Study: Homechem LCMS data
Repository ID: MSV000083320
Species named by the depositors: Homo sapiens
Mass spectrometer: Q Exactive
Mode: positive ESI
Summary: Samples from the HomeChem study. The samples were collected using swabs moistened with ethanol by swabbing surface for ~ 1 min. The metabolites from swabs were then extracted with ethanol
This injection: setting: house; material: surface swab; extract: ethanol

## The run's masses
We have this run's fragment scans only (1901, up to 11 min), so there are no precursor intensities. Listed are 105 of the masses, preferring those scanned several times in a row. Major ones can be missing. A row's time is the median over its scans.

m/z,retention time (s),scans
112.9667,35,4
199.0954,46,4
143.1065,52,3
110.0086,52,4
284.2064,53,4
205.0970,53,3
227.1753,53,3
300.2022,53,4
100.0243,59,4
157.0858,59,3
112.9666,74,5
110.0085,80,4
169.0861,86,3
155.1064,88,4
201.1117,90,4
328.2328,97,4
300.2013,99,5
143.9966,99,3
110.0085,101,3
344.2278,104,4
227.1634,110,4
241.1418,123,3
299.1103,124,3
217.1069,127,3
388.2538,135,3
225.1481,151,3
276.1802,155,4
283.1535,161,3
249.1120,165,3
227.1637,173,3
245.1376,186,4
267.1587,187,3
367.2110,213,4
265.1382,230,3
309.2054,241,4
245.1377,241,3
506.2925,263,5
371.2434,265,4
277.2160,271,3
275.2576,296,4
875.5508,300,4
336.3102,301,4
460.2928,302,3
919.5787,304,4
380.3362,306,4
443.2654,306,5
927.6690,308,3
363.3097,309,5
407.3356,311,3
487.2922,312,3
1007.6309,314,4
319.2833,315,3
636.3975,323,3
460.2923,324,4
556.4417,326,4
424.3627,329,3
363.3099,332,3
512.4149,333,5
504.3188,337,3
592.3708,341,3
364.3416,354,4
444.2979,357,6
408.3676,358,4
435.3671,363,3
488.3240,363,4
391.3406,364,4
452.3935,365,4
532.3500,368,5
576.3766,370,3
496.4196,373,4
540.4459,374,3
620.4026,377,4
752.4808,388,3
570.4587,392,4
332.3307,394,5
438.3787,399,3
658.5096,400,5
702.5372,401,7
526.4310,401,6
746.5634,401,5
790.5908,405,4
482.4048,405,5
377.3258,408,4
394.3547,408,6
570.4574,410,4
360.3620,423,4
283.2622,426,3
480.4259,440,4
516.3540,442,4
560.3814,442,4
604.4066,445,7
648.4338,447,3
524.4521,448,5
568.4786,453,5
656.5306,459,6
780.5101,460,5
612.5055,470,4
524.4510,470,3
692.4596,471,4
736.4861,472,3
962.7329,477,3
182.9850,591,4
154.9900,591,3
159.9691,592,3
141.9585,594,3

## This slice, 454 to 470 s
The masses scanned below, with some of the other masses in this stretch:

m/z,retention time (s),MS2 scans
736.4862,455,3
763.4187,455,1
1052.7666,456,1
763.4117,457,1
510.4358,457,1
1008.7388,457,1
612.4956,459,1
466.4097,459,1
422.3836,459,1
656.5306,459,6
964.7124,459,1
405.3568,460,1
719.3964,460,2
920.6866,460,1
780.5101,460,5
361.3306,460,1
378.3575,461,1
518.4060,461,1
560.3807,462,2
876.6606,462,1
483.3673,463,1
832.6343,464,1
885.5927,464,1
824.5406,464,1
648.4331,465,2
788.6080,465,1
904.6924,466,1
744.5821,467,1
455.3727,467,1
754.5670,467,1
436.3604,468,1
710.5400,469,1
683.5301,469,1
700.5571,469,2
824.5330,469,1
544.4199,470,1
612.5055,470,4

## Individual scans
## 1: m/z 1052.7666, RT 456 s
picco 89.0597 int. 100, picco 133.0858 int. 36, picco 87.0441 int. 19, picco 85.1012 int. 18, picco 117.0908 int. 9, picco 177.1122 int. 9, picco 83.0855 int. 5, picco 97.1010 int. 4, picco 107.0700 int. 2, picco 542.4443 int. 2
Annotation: Tentatively CCCCCCCCCCCCCCCCOCCOCCOCCOCCOCCOCCOCCOCCOCCOCCOCCOCCOCCOCCOCCOCCOCCOCCO or a related isomer (C52H106O19, [M+NH4]+). Class: Organooxygen compounds.
Fragment ions:
  m/z 83.0855 C6H11+
  m/z 85.1012 C6H13+
  m/z 87.0441 C4H7O2+
  m/z 89.0597 C4H9O2+
  m/z 97.1010 C7H13+
  m/z 117.0908 C6H13O2+
  m/z 133.0858 C6H13O3+
  m/z 177.1122 C8H17O4+

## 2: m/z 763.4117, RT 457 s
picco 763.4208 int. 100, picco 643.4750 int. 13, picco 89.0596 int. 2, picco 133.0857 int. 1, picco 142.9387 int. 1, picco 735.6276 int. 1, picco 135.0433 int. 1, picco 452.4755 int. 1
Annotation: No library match. Formula: undetermined. Small ions: 133.0857 C6H13O3+, 89.0596 C4H9O2+.

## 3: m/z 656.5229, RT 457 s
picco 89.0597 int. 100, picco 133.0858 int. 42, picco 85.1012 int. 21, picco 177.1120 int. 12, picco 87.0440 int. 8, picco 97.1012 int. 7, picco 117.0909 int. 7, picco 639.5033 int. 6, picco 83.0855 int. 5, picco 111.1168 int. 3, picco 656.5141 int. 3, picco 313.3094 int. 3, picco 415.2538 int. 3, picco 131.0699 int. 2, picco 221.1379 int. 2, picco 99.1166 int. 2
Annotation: Tentative composition C39H71NNaO5+. Another ion of the same compound would help confirm this.
Fragment ions:
  m/z 83.0855 C6H11+
  m/z 85.1012 C6H13+
  m/z 87.0440 C4H7O2+
  m/z 97.1012 C7H13+
  m/z 117.0909 C6H13O2+
  m/z 656.5141 C39H71NNaO5+ precursor

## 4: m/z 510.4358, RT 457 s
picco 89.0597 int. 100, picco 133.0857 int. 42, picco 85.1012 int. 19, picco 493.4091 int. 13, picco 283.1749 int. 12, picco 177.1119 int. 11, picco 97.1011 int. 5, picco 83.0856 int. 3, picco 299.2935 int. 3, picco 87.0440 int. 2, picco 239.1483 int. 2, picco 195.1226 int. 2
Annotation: Tentatively CCCCCCCCCCCCCCCOCCOCCOCCOCCOCCOCCO or a related isomer (C27H56O7, [M+NH4]+). Class: Organooxygen compounds.
Fragment ions:
  m/z 85.1012 C6H13+
  m/z 97.1011 C7H13+
  m/z 283.1749 C12H27O7+
  m/z 493.4091 C27H57O7+

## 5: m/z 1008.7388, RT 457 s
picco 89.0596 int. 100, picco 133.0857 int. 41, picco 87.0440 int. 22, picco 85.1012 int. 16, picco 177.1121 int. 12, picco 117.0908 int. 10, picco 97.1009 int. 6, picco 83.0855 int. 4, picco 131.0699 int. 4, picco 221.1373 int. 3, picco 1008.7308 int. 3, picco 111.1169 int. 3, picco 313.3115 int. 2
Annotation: Tentatively CCCCCCCCCCCCCCCCOCCOCCOCCOCCOCCOCCOCCOCCOCCOCCOCCOCCOCCOCCOCCOCCOCCO or a related isomer (C50H102O18, [M+NH4]+).
Structure candidates for C50H102O18 [M+NH4]+, most likely first:
  CCCCCCCCCCCCCCCCOCCOCCOCCOCCOCCOCCOCCOCCOCCOCCOCCOCCOCCOCCOCCOCCOCCO (0.34)
  none of these (0.66)
Fragment ions:
  m/z 85.1012 C6H13+
  m/z 87.0440 C4H7O2+
  m/z 89.0596 C4H9O2+
  m/z 97.1009 C7H13+
  m/z 117.0908 C6H13O2+
  m/z 133.0857 C6H13O3+
  m/z 177.1121 C8H17O4+
  m/z 1008.7308 C50H106NO18+ precursor

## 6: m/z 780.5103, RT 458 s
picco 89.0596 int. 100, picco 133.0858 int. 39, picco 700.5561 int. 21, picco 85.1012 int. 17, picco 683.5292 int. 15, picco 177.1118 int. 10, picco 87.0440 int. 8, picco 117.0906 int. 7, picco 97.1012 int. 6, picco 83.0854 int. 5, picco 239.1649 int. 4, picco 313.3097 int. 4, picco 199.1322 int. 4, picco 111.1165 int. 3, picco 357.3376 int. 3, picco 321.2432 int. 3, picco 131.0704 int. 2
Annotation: Ion C36H78NO14S+, likely [M+NH4]+ of C36H74O14S; structure open.
Structure candidates for C36H74O14S [M+NH4]+, most likely first:
  CCCCCCCCCCCCCCCCOCCOCCOCCOCCOCCOCCOCCOCCOCCOCCOS(=O)(=O)O (0.49)
  none of these (0.51)
Fragment ions:
  m/z 83.0854 C6H11+
  m/z 85.1012 C6H13+
  m/z 87.0440 C4H7O2+
  m/z 89.0596 C4H9O2+
  m/z 97.1012 C7H13+
  m/z 117.0906 C6H13O2+
  m/z 133.0858 C6H13O3+
  m/z 177.1118 C8H17O4+
  m/z 313.3097 C20H41O2+
  m/z 683.5292 C36H75O11+

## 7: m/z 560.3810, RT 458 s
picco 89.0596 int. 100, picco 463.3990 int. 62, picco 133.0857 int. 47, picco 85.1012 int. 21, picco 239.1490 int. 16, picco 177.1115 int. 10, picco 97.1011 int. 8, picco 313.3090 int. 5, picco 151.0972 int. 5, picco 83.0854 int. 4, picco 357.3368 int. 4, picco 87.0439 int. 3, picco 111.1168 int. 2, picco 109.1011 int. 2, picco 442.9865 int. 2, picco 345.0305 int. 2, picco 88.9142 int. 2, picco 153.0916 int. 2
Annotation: Tentatively CCCCCCCCCCCCCCCCOCCOCCOCCOCCOCCOS(=O)(=O)O or a related isomer (C26H54O9S, [M+NH4]+). Class: Organic sulfuric acids and derivatives.
Fragment ions:
  m/z 83.0854 C6H11+
  m/z 85.1012 C6H13+
  m/z 89.0596 C4H9O2+
  m/z 97.1011 C7H13+
  m/z 133.0857 C6H13O3+
  m/z 151.0972 C6H15O4+
  m/z 177.1115 C8H17O4+
  m/z 239.1490 C10H23O6+
  m/z 313.3090 C20H41O2+
  m/z 463.3990 C26H55O6+

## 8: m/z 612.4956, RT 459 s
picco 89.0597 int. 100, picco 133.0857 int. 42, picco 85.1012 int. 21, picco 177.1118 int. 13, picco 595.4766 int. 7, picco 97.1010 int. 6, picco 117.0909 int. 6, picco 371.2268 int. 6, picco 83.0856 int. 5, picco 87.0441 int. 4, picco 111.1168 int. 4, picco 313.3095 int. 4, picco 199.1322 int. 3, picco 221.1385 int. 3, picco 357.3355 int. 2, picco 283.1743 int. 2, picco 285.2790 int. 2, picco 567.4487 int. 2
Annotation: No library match. Formula: undetermined. Small ions: 133.0857 C6H13O3+, 117.0909 C6H13O2+, 97.1010 C7H13+, 89.0597 C4H9O2+, 85.1012 C6H13+, 83.0856 C6H11+. Commonly read as 133.0857 (polyethylene glycol unit), 89.0597 (polyethylene glycol unit), though other structures fit.

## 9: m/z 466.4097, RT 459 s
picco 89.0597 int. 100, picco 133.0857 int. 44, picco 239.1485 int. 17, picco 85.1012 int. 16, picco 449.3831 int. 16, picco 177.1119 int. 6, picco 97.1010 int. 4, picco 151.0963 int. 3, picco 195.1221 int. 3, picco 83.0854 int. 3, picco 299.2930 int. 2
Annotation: Tentatively CCCCCCCCCCCCCCCOCCOCCOCCOCCOCCO or a related isomer (C25H52O6, [M+NH4]+). Class: Organooxygen compounds.
Fragment ions:
  m/z 85.1012 C6H13+
  m/z 239.1485 C10H23O6+
  m/z 449.3831 C25H53O6+

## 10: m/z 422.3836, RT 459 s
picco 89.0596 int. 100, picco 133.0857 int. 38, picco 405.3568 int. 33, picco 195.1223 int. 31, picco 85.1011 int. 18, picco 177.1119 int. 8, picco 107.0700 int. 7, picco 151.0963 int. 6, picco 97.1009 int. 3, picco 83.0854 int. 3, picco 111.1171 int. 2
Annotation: Tentatively 2-[2-[2-(2-pentadecoxyethoxy)ethoxy]ethoxy]ethanol, CCCCCCCCCCCCCCCOCCOCCOCCOCCO or a related isomer (C23H48O5, [M+NH4]+). Class: Organooxygen compounds.
Fragment ions:
  m/z 85.1011 C6H13+
  m/z 107.0700 C4H11O3+
  m/z 151.0963 C6H15O4+
  m/z 195.1223 C8H19O5+
  m/z 405.3568 C23H49O5+

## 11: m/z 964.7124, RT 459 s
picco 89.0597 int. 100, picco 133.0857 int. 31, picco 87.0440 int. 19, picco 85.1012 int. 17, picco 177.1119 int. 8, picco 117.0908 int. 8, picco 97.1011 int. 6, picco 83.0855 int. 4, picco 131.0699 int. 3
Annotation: Tentatively CCCCCCCCCCCCCCCCOCCOCCOCCOCCOCCOCCOCCOCCOCCOCCOCCOCCOCCOCCOCCOCCO or a related isomer (C48H98O17, [M+NH4]+). Class: Organooxygen compounds.
Fragment ions:
  m/z 85.1012 C6H13+
  m/z 87.0440 C4H7O2+
  m/z 89.0597 C4H9O2+
  m/z 97.1011 C7H13+
  m/z 117.0908 C6H13O2+
  m/z 133.0857 C6H13O3+
  m/z 177.1119 C8H17O4+

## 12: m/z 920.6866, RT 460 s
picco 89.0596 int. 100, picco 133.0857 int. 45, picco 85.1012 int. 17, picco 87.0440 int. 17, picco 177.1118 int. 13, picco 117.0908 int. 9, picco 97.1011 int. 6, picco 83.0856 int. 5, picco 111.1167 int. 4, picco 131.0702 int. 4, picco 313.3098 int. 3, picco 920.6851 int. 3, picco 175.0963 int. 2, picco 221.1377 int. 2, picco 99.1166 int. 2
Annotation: Tentatively CCCCCCCCCCCCCCCCOCCOCCOCCOCCOCCOCCOCCOCCOCCOCCOCCOCCOCCOCCOCCO or a related isomer (C46H94O16, [M+NH4]+). Class: Organooxygen compounds.
Structure candidates for C46H94O16 [M+NH4]+, most likely first:
  CCCCCCCCCCCCCCCCOCCOCCOCCOCCOCCOCCOCCOCCOCCOCCOCCOCCOCCOCCOCCO (0.37)
  none of these (0.63)
Fragment ions:
  m/z 83.0856 C6H11+
  m/z 85.1012 C6H13+
  m/z 87.0440 C4H7O2+
  m/z 89.0596 C4H9O2+
  m/z 97.1011 C7H13+
  m/z 117.0908 C6H13O2+
  m/z 133.0857 C6H13O3+
  m/z 177.1118 C8H17O4+
  m/z 920.6851 C46H98NO16+ precursor

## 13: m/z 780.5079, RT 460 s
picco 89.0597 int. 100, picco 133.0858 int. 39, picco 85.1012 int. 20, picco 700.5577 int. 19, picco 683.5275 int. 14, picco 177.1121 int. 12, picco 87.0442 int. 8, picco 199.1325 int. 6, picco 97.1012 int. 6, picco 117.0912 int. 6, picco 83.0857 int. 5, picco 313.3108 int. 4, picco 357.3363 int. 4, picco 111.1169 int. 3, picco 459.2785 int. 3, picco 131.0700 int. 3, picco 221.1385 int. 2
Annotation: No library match. Formula: undetermined. Small ions: 133.0858 C6H13O3+, 117.0912 C6H13O2+, 97.1012 C7H13+, 89.0597 C4H9O2+, 87.0442 C4H7O2+, 85.1012 C6H13+. Commonly read as 133.0858 (polyethylene glycol unit), 89.0597 (polyethylene glycol unit), though other structures fit.

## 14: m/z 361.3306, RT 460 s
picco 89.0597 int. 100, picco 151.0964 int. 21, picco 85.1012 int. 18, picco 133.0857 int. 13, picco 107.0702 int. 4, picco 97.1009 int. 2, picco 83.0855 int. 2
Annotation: Likely 2-[2-(2-pentadecoxyethoxy)ethoxy]ethanol, CCCCCCCCCCCCCCCOCCOCCOCCO or a close isomer (C21H44O4, [M+H]+). Class: Organooxygen compounds.
Fragment ions:
  m/z 85.1012 C6H13+
  m/z 107.0702 C4H11O3+
  m/z 151.0964 C6H15O4+

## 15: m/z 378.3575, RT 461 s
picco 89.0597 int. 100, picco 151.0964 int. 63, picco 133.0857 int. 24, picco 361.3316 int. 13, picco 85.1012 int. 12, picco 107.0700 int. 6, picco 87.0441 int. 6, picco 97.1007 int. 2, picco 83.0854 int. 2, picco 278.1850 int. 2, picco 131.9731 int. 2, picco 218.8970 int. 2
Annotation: Comes out with scan 14, and the two masses fit one molecule, C21H44O4, as [M+H]+ there and [M+NH4]+ here. Tentatively 2-[2-(2-pentadecoxyethoxy)ethoxy]ethanol, CCCCCCCCCCCCCCCOCCOCCOCCO or a related isomer (C21H44O4, [M+NH4]+). Class: Organooxygen compounds.
Fragment ions:
  m/z 85.1012 C6H13+
  m/z 87.0441 C4H7O2+
  m/z 107.0700 C4H11O3+
  m/z 151.0964 C6H15O4+
  m/z 361.3316 C21H45O4+

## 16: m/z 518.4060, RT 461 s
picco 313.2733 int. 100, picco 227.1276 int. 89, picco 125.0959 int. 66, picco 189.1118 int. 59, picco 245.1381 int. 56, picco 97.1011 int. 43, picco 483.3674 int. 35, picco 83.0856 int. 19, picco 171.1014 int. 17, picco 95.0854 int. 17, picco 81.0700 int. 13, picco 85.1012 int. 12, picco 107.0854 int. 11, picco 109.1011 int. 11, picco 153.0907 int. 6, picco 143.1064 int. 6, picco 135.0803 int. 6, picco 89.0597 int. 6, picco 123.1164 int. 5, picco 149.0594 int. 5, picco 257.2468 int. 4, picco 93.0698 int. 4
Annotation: Tentative composition C28H56NO7+.
Fragment ions:
  m/z 81.0700 C6H9+
  m/z 83.0856 C6H11+
  m/z 85.1012 C6H13+
  m/z 93.0698 C7H9+
  m/z 95.0854 C7H11+
  m/z 97.1011 C7H13+
  m/z 107.0854 C8H11+
  m/z 109.1011 C8H13+
  m/z 123.1164 C9H15+
  m/z 125.0959 C8H13O+
  m/z 135.0803 C9H11O+
  m/z 143.1064 C8H15O2+
  m/z 149.0594 C9H9O2+
  m/z 153.0907 C9H13O2+
  m/z 171.1014 C9H15O3+
  m/z 189.1118 C9H17O4+
  m/z 227.1276 C12H19O4+
  m/z 245.1381 C12H21O5+
  m/z 257.2468 C16H33O2+
  m/z 313.2733 C19H37O3+
  m/z 483.3674 C28H51O6+

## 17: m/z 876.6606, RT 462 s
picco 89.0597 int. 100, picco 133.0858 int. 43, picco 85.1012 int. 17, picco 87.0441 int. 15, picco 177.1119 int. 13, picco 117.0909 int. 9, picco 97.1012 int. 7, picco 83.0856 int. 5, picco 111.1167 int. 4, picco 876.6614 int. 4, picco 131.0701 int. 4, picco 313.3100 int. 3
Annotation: Ion C44H94NO15+, likely [M+NH4]+ of C44H90O15; structure open. Class: Organooxygen compounds.
Structure candidates for C44H90O15 [M+NH4]+, most likely first:
  CCCCCCCCCCCCCCCCOCCOCCOCCOCCOCCOCCOCCOCCOCCOCCOCCOCCOCCOCCO (0.43)
  none of these (0.57)
Fragment ions:
  m/z 83.0856 C6H11+
  m/z 85.1012 C6H13+
  m/z 87.0441 C4H7O2+
  m/z 89.0597 C4H9O2+
  m/z 97.1012 C7H13+
  m/z 117.0909 C6H13O2+
  m/z 133.0858 C6H13O3+
  m/z 177.1119 C8H17O4+
  m/z 876.6614 C44H94NO15+ precursor

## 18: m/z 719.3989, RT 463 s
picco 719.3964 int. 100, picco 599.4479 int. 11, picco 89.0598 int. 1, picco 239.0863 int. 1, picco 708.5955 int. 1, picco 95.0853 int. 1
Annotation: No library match. Formula: undetermined. Small ions: 95.0853 C7H11+, 89.0598 C4H9O2+.

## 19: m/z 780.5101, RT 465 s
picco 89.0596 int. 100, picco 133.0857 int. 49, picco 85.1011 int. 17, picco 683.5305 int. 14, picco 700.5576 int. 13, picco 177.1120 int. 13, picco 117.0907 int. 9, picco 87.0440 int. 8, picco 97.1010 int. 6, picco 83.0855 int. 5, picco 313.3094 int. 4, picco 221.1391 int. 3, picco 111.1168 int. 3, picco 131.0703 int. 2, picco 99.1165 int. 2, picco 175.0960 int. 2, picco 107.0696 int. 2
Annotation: Ion C36H78NO14S+, likely [M+NH4]+ of C36H74O14S; structure open.
Structure candidates for C36H74O14S [M+NH4]+, most likely first:
  CCCCCCCCCCCCCCCCOCCOCCOCCOCCOCCOCCOCCOCCOCCOCCOS(=O)(=O)O (0.49)
  none of these (0.51)
Fragment ions:
  m/z 83.0855 C6H11+
  m/z 85.1011 C6H13+
  m/z 87.0440 C4H7O2+
  m/z 89.0596 C4H9O2+
  m/z 97.1010 C7H13+
  m/z 117.0907 C6H13O2+
  m/z 133.0857 C6H13O3+
  m/z 177.1120 C8H17O4+
  m/z 683.5305 C36H75O11+

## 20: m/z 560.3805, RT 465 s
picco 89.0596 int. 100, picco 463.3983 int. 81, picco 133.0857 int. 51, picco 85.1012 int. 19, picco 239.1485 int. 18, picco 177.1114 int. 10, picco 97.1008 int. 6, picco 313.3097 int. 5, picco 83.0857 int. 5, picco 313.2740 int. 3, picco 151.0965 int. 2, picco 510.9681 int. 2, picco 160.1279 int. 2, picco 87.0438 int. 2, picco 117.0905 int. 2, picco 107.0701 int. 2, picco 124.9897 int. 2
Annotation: Tentatively CCCCCCCCCCCCCCCCOCCOCCOCCOCCOCCOS(=O)(=O)O or a related isomer (C26H54O9S, [M+NH4]+). Class: Organic sulfuric acids and derivatives.
Fragment ions:
  m/z 83.0857 C6H11+
  m/z 85.1012 C6H13+
  m/z 89.0596 C4H9O2+
  m/z 97.1008 C7H13+
  m/z 133.0857 C6H13O3+
  m/z 177.1114 C8H17O4+
  m/z 239.1485 C10H23O6+
  m/z 313.3097 C20H41O2+
  m/z 463.3983 C26H55O6+

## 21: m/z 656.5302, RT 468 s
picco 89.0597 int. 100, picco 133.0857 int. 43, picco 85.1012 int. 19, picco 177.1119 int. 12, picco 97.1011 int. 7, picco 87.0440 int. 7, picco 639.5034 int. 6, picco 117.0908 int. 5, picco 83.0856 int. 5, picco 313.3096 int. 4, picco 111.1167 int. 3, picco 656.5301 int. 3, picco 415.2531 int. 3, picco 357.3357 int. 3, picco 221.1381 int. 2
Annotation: The ion is C34H74NO10+. Class: Organooxygen compounds.
Fragment ions:
  m/z 83.0856 C6H11+
  m/z 85.1012 C6H13+
  m/z 87.0440 C4H7O2+
  m/z 97.1011 C7H13+
  m/z 117.0908 C6H13O2+
  m/z 313.3096 C20H41O2+
  m/z 639.5034 C34H71O10+
  m/z 656.5301 C34H74NO10+ precursor

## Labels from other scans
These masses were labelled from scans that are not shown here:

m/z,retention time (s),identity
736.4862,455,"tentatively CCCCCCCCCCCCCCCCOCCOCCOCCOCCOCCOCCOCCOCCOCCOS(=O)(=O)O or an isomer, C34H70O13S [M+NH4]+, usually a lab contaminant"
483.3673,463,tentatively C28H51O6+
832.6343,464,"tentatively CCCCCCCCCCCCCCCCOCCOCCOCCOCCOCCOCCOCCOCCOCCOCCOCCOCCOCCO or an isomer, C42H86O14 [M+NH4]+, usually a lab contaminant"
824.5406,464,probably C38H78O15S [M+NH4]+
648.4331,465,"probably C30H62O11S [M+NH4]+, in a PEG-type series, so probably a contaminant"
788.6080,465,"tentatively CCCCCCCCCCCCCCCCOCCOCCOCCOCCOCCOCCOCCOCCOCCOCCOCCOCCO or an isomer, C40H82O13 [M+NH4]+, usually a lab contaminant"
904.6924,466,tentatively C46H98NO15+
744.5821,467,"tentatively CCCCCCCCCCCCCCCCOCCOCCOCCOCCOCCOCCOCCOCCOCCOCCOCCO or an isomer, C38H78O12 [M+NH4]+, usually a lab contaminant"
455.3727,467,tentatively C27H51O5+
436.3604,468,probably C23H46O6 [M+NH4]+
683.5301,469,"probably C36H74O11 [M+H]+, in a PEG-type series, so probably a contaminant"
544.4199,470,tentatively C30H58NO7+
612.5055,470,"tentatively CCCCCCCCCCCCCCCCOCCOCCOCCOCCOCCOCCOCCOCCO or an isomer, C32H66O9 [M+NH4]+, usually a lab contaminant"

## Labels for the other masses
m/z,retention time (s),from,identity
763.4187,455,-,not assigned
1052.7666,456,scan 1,"tentatively CCCCCCCCCCCCCCCCOCCOCCOCCOCCOCCOCCOCCOCCOCCOCCOCCOCCOCCOCCOCCOCCOCCOCCO or an isomer, C52H106O19 [M+NH4]+, usually a lab contaminant"
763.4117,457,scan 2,not assigned
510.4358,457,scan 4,"tentatively CCCCCCCCCCCCCCCOCCOCCOCCOCCOCCOCCO or an isomer, C27H56O7 [M+NH4]+, usually a lab contaminant"
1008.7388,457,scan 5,"tentatively CCCCCCCCCCCCCCCCOCCOCCOCCOCCOCCOCCOCCOCCOCCOCCOCCOCCOCCOCCOCCOCCOCCO or an isomer, C50H102O18 [M+NH4]+, usually a lab contaminant"
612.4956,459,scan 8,not assigned
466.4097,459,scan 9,"tentatively CCCCCCCCCCCCCCCOCCOCCOCCOCCOCCO or an isomer, C25H52O6 [M+NH4]+, usually a lab contaminant"
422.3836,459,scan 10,"tentatively 2-[2-[2-(2-pentadecoxyethoxy)ethoxy]ethoxy]ethanol or an isomer, C23H48O5 [M+NH4]+, usually a lab contaminant"
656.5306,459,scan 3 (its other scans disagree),"tentatively C39H71NNaO5+, in a PEG-type series, so probably a contaminant"
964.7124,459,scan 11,"tentatively CCCCCCCCCCCCCCCCOCCOCCOCCOCCOCCOCCOCCOCCOCCOCCOCCOCCOCCOCCOCCOCCO or an isomer, C48H98O17 [M+NH4]+, usually a lab contaminant"
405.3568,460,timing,"probably [M+H]+ of the molecule that gives 422.3836 (C23H48O5), usually a lab contaminant"
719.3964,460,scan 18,not assigned
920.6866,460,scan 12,"tentatively CCCCCCCCCCCCCCCCOCCOCCOCCOCCOCCOCCOCCOCCOCCOCCOCCOCCOCCOCCOCCO or an isomer, C46H94O16 [M+NH4]+, usually a lab contaminant"
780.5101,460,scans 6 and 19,"probably C36H74O14S [M+NH4]+, in a PEG-type series, so probably a contaminant"
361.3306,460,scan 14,"likely 2-[2-(2-pentadecoxyethoxy)ethoxy]ethanol or an isomer, C21H44O4 [M+H]+, usually a lab contaminant"
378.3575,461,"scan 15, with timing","probably [M+NH4]+ of the molecule that gives 361.3306 (likely 2-[2-(2-pentadecoxyethoxy)ethoxy]ethanol or an isomer), usually a lab contaminant"
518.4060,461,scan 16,tentatively C28H56NO7+
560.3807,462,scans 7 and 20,"tentatively CCCCCCCCCCCCCCCCOCCOCCOCCOCCOCCOS(=O)(=O)O or an isomer, C26H54O9S [M+NH4]+, usually a lab contaminant"
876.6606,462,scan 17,"probably C44H90O15 [M+NH4]+, in a PEG-type series, so probably a contaminant"
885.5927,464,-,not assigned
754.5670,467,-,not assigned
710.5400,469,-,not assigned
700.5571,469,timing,"probably [M+NH4]+ of the molecule that gives 683.5301 (C36H74O11), in a PEG-type series, so probably a contaminant"
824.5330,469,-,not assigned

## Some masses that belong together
- At 459 s, 2 masses probably come from one molecule, tentatively 2-[2-[2-(2-pentadecoxyethoxy)ethoxy]ethoxy]ethanol or an isomer (C23H48O5), usually a lab contaminant: 422.3836 [M+NH4]+ and 405.3568 [M+H]+.
- At 460 s, 2 masses probably come from one molecule, likely 2-[2-(2-pentadecoxyethoxy)ethoxy]ethanol or an isomer (C21H44O4), usually a lab contaminant: 361.3306 [M+H]+ and 378.3575 [M+NH4]+.
- At 469 s, 2 masses probably come from one molecule, C36H74O11, in a PEG-type series, so probably a contaminant: 683.5301 [M+H]+ and 700.5571 [M+NH4]+.